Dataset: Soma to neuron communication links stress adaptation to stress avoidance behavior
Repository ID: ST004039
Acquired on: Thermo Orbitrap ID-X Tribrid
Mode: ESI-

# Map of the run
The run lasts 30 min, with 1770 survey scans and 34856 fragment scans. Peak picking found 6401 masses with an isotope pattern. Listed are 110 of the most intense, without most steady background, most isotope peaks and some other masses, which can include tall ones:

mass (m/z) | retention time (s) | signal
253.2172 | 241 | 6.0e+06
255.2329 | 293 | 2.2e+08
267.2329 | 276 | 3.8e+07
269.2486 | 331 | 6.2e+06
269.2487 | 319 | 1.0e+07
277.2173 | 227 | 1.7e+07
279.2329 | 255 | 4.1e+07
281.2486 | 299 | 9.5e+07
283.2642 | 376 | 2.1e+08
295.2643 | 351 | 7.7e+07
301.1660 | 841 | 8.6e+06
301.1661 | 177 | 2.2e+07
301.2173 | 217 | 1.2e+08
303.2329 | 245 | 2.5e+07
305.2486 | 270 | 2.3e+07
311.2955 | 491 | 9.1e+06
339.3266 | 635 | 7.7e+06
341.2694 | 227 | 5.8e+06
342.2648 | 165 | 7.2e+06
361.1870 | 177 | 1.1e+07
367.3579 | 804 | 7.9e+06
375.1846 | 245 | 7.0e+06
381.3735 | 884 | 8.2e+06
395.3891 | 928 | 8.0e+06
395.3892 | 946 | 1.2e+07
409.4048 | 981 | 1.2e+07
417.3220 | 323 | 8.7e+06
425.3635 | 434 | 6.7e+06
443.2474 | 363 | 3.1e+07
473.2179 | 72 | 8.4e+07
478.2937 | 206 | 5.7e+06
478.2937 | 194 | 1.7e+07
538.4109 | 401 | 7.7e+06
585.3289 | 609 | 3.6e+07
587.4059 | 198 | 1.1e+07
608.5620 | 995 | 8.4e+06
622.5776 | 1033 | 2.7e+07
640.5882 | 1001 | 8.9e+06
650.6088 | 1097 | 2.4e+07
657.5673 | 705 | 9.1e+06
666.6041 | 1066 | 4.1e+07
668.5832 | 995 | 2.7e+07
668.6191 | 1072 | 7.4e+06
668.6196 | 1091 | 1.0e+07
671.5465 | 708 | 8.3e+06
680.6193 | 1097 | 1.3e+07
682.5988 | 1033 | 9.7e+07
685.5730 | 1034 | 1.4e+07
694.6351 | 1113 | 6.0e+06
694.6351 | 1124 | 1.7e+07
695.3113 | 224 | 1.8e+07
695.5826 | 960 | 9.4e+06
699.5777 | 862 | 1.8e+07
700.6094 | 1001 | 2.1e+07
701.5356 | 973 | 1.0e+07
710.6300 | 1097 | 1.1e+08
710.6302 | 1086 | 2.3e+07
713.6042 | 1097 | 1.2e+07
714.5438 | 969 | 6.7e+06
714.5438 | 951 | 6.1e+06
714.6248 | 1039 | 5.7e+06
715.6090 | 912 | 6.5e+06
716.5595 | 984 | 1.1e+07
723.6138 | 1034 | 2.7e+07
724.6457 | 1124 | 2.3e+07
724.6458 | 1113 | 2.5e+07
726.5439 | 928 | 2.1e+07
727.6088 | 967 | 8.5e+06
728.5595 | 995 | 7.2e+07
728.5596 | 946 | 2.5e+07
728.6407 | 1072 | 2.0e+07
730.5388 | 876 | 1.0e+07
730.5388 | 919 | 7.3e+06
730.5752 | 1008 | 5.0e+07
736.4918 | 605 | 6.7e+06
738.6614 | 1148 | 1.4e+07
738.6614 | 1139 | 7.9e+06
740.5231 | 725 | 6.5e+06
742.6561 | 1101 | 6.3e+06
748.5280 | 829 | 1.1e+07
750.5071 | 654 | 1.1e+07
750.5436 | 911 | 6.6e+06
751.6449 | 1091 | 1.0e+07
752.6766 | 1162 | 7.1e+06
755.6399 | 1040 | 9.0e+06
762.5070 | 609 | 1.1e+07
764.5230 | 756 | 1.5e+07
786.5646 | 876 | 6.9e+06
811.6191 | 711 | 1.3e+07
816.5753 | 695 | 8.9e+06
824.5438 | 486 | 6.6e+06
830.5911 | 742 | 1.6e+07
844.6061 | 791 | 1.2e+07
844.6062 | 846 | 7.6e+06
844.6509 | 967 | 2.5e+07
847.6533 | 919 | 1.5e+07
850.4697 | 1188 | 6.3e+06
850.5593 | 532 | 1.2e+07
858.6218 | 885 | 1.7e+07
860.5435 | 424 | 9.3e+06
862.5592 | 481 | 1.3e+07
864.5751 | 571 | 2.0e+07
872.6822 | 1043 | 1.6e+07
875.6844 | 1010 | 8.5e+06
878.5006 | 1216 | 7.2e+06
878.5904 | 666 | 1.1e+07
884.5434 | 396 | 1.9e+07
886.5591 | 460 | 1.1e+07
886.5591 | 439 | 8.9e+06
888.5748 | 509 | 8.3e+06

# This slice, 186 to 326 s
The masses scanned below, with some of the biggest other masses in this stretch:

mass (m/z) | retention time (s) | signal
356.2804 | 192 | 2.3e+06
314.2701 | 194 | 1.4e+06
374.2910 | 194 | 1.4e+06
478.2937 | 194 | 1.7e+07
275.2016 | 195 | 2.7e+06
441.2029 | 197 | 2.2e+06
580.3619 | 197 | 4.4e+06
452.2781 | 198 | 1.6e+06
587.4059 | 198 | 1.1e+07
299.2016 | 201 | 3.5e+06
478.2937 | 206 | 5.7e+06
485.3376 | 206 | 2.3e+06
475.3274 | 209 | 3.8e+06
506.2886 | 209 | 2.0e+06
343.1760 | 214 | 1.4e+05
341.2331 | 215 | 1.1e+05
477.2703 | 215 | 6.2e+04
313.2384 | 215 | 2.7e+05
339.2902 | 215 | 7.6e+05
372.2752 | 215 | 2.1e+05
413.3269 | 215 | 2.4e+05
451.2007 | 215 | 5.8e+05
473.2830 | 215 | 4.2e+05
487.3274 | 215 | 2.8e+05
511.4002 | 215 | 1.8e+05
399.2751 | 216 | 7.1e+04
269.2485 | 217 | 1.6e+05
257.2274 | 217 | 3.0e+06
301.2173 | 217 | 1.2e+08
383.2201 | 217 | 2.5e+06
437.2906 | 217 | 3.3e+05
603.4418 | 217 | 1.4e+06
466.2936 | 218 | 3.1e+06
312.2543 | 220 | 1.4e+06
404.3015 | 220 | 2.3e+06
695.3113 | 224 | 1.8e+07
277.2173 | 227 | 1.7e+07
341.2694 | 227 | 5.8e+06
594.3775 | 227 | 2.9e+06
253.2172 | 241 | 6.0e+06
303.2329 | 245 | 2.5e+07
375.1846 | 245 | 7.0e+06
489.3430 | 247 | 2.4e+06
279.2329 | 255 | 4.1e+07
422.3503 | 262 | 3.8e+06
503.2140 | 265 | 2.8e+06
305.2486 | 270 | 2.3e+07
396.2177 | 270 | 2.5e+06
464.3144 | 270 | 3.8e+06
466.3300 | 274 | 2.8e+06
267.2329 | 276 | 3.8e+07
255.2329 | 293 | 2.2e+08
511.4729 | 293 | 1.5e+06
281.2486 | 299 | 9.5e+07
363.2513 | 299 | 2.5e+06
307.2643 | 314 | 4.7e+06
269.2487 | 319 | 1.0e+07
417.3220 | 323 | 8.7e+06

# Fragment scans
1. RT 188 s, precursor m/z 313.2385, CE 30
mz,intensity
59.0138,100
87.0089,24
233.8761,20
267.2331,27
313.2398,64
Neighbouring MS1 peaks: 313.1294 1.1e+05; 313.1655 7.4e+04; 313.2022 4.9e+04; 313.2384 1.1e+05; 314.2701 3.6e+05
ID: The ion is C18H33O4-.
Annotated peaks:
313.2398: precursor
267.2331: C17H31O2- (CH2O2 lost)
87.0089: C3H3O3-
59.0138: C2H3O2-

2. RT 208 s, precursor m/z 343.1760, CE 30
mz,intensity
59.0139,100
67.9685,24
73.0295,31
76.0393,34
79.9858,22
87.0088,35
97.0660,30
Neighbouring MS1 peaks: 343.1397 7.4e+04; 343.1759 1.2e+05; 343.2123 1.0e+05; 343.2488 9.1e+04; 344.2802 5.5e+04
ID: Ion formula probably C17H27O7-. The spectrum may be mixed.
Annotated peaks:
97.0660: C6H9O-
87.0088: C3H3O3-
73.0295: C3H5O2-
59.0139: C2H3O2-

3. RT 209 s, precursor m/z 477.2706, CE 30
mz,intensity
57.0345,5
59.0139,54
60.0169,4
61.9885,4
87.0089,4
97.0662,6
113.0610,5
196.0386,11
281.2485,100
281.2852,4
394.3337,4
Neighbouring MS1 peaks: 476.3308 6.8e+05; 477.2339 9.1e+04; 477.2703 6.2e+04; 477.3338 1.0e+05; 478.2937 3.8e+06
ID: Ion formula probably C23H41O10-. This ion alone may not settle the call. The spectrum may be mixed.
Annotated peaks:
281.2852: C19H37O-
281.2485: C18H33O2-
196.0386: C9H8O5-•
113.0610: C6H9O2-
97.0662: C6H9O-
59.0139: C2H3O2-
57.0345: C3H5O-

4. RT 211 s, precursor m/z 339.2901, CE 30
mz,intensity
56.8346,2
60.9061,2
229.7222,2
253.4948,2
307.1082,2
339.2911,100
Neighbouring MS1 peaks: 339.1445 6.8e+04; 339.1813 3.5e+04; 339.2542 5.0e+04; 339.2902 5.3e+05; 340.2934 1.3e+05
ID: Ion formula probably C21H39O3-. This scan alone may not settle the call.

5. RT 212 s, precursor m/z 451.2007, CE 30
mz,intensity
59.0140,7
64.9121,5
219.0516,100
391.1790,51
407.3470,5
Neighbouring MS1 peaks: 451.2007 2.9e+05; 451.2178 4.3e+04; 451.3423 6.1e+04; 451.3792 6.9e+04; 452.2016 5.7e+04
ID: Precursor loses C2H4O2 to 391.1790. Candidate ion formulas, none certain: C20H35O9S-, score 0.09.

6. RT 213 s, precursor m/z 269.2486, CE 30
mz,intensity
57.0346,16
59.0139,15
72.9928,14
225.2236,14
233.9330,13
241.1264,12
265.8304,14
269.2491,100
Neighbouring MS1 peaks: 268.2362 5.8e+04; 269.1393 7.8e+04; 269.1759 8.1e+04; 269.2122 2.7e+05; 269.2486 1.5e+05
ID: Ion formula probably C17H33O2-. May be an in-source fragment. The spectrum may be mixed.

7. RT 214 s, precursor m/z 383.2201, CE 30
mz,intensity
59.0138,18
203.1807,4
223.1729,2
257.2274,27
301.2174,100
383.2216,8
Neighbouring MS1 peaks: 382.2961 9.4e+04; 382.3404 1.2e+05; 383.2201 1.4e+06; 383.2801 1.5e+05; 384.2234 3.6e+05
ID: Ion formula probably C24H31O4-.
Annotated peaks:
383.2216: precursor
301.2174: C20H29O2- (C4H2O2 lost)
203.1807: C15H23-
59.0138: C2H3O2-

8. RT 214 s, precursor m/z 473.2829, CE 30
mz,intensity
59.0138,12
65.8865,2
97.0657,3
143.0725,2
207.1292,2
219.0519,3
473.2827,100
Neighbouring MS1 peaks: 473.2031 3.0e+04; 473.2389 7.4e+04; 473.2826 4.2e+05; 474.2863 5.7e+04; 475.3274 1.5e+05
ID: Unknown.

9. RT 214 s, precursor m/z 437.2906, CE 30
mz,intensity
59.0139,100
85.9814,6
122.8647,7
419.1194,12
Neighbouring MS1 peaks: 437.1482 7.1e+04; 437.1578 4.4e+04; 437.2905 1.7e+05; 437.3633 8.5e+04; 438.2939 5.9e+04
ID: Ion formula probably C25H41O6-. The spectrum may be mixed.
Annotated peaks:
59.0139: C2H3O2-

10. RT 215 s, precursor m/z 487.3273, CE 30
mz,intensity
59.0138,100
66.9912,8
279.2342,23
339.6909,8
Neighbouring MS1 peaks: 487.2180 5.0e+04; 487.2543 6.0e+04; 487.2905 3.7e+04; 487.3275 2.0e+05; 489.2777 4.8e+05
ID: Ion formula probably C26H47O8-.
Annotated peaks:
59.0138: C2H3O2-

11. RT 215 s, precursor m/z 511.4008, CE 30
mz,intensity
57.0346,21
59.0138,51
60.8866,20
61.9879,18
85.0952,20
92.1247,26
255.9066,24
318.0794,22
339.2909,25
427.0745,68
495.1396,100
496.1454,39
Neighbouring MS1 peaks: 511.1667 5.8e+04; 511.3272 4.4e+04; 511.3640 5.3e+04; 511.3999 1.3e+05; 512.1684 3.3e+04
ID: Ion formula probably C30H55O6-. This scan alone may not settle the call. Much of the strong signal is not assigned to this ion. The spectrum may be mixed.

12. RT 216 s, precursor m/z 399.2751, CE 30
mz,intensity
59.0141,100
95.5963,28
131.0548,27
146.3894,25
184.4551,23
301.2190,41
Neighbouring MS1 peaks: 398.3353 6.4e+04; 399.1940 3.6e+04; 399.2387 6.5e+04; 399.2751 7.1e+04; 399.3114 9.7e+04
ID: Ion formula probably C22H39O6-. The spectrum may be mixed.

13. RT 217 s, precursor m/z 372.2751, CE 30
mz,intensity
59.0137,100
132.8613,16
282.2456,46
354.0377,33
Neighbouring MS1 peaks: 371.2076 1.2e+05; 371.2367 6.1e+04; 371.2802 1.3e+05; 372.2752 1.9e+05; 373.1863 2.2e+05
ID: The ion is C20H38NO5-.
Annotated peaks:
59.0137: C2H3O2-

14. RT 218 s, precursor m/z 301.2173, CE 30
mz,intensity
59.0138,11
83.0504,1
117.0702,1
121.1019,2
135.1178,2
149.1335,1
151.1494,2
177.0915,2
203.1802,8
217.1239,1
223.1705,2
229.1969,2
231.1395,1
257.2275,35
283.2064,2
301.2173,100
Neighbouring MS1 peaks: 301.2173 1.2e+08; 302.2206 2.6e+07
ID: C20H30O2, [M-H]-: FA 20:5 or an isomer (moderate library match).
Annotated peaks:
301.2173: precursor
257.2275: C19H29- (CO2 lost)
203.1802: C15H23- (C5H6O2 lost)
135.1178: C10H15-
83.0504: C5H7O-
59.0138: C2H3O2-

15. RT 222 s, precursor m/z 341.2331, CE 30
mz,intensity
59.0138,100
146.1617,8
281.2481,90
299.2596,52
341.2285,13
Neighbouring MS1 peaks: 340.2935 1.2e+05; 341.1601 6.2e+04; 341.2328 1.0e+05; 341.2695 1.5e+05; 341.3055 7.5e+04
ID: Ion formula probably C19H33O5-. This scan alone may not settle the call. The spectrum may be mixed.
Annotated peaks:
59.0138: C2H3O2-

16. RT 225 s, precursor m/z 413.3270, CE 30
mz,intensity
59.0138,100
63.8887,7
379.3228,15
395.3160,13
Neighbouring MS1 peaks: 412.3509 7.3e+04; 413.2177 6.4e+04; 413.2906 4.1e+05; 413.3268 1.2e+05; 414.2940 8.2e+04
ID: The ion is C24H45O5-.
Annotated peaks:
395.3160: C24H43O4- (H2O lost)
59.0138: C2H3O2-

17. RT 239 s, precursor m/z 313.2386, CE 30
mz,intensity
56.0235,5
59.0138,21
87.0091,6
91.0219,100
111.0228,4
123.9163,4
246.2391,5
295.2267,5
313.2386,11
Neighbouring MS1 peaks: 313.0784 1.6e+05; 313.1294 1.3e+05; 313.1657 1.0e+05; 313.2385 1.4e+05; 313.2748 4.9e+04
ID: The ion is C18H33O4-. This scan alone may not settle the call. Much of the strong signal is not assigned to this ion. The spectrum may be mixed.

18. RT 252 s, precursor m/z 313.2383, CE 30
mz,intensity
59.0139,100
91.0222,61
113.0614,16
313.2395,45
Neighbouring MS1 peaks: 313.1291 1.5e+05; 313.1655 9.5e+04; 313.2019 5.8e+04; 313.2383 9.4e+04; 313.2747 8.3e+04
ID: The ion is C18H33O4-.
Annotated peaks:
313.2395: precursor
113.0614: C6H9O2-
59.0139: C2H3O2-

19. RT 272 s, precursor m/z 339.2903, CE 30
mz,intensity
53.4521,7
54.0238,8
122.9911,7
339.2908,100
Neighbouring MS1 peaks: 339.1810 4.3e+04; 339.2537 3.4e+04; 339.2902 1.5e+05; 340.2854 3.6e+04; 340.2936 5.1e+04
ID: The ion is C21H39O3-. This scan alone may not settle the call.

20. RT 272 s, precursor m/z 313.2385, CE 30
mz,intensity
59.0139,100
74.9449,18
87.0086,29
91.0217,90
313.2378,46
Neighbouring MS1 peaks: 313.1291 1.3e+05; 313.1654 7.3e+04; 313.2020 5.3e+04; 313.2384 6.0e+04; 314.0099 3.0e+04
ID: Ion formula probably C18H33O4-. The spectrum may be mixed.
Annotated peaks:
313.2378: precursor
87.0086: C3H3O3-
59.0139: C2H3O2-

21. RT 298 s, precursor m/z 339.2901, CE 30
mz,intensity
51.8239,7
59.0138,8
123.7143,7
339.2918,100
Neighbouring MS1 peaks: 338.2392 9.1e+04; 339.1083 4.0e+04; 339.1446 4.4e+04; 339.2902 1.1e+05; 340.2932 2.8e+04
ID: Ion formula probably C21H39O3-. This scan alone may not settle the call.

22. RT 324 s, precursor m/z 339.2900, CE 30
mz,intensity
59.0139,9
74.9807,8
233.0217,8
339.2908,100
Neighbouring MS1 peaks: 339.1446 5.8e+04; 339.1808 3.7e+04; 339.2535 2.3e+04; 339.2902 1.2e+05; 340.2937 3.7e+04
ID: Ion formula probably C21H39O3-. This scan alone may not settle the call. The spectrum may be mixed.

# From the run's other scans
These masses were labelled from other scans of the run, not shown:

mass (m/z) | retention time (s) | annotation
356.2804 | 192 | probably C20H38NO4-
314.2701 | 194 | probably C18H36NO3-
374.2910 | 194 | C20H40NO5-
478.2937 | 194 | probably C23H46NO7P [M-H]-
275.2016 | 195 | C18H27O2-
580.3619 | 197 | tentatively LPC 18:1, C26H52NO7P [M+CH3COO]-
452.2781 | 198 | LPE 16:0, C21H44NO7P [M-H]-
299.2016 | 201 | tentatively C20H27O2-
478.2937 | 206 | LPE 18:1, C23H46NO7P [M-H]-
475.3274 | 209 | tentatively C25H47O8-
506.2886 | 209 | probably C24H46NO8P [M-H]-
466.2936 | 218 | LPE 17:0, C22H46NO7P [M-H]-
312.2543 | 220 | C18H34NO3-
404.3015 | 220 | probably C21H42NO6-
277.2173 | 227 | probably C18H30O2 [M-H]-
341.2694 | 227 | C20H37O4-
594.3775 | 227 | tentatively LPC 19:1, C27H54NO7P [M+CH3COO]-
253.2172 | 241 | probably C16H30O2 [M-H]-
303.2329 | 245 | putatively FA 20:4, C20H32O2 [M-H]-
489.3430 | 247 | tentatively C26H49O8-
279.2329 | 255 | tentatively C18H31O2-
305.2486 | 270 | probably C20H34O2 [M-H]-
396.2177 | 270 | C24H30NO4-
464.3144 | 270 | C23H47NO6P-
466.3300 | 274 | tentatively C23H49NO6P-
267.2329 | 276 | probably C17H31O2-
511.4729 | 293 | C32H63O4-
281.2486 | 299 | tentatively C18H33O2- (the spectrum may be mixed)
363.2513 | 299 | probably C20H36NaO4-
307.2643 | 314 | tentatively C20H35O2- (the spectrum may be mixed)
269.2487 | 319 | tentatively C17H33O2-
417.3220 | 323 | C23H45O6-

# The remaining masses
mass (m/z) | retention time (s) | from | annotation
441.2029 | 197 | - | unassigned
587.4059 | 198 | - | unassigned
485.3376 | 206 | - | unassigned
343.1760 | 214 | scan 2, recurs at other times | tentatively C17H27O7- (the spectrum may be mixed) (perhaps background, or a peak's tail)
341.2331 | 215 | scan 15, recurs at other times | tentatively C19H33O5- (the spectrum may be mixed) (perhaps background, or a peak's tail)
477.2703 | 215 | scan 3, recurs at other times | tentatively C23H41O10- (the spectrum may be mixed) (perhaps background, or a peak's tail)
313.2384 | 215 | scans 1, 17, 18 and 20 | C18H33O4-
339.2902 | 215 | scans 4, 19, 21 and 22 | tentatively C21H39O3-
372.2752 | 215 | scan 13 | C20H38NO5-
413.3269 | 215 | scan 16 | C24H45O5-
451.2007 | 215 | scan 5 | unassigned
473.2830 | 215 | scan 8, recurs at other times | unassigned (perhaps background, or a peak's tail)
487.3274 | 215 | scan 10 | tentatively C26H47O8-
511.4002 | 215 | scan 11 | tentatively C30H55O6- (the spectrum may be mixed)
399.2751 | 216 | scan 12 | tentatively C22H39O6- (the spectrum may be mixed)
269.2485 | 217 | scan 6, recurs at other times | tentatively C17H33O2- (the spectrum may be mixed) (perhaps background, or a peak's tail)
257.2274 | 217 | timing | probably an in-source fragment of the molecule that gives 301.2173 (tentatively FA 20:5 or an isomer)
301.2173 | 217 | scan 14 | tentatively FA 20:5 or an isomer, C20H30O2 [M-H]-
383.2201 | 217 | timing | probably [M-H+CH3COONa]- of the molecule that gives 301.2173 (tentatively FA 20:5 or an isomer)
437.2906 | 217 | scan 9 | tentatively C25H41O6- (the spectrum may be mixed)
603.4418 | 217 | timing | probably [2M-H]- of the molecule that gives 301.2173 (tentatively FA 20:5 or an isomer)
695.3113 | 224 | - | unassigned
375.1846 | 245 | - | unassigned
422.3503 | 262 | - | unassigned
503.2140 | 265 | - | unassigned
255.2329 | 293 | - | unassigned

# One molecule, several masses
- At 217 s, 4 masses probably come from one molecule, tentatively FA 20:5 or an isomer (C20H30O2): 301.2173 [M-H]-, 383.2201 [M-H+CH3COONa]-, 603.4418 [2M-H]- and 257.2274 fragment.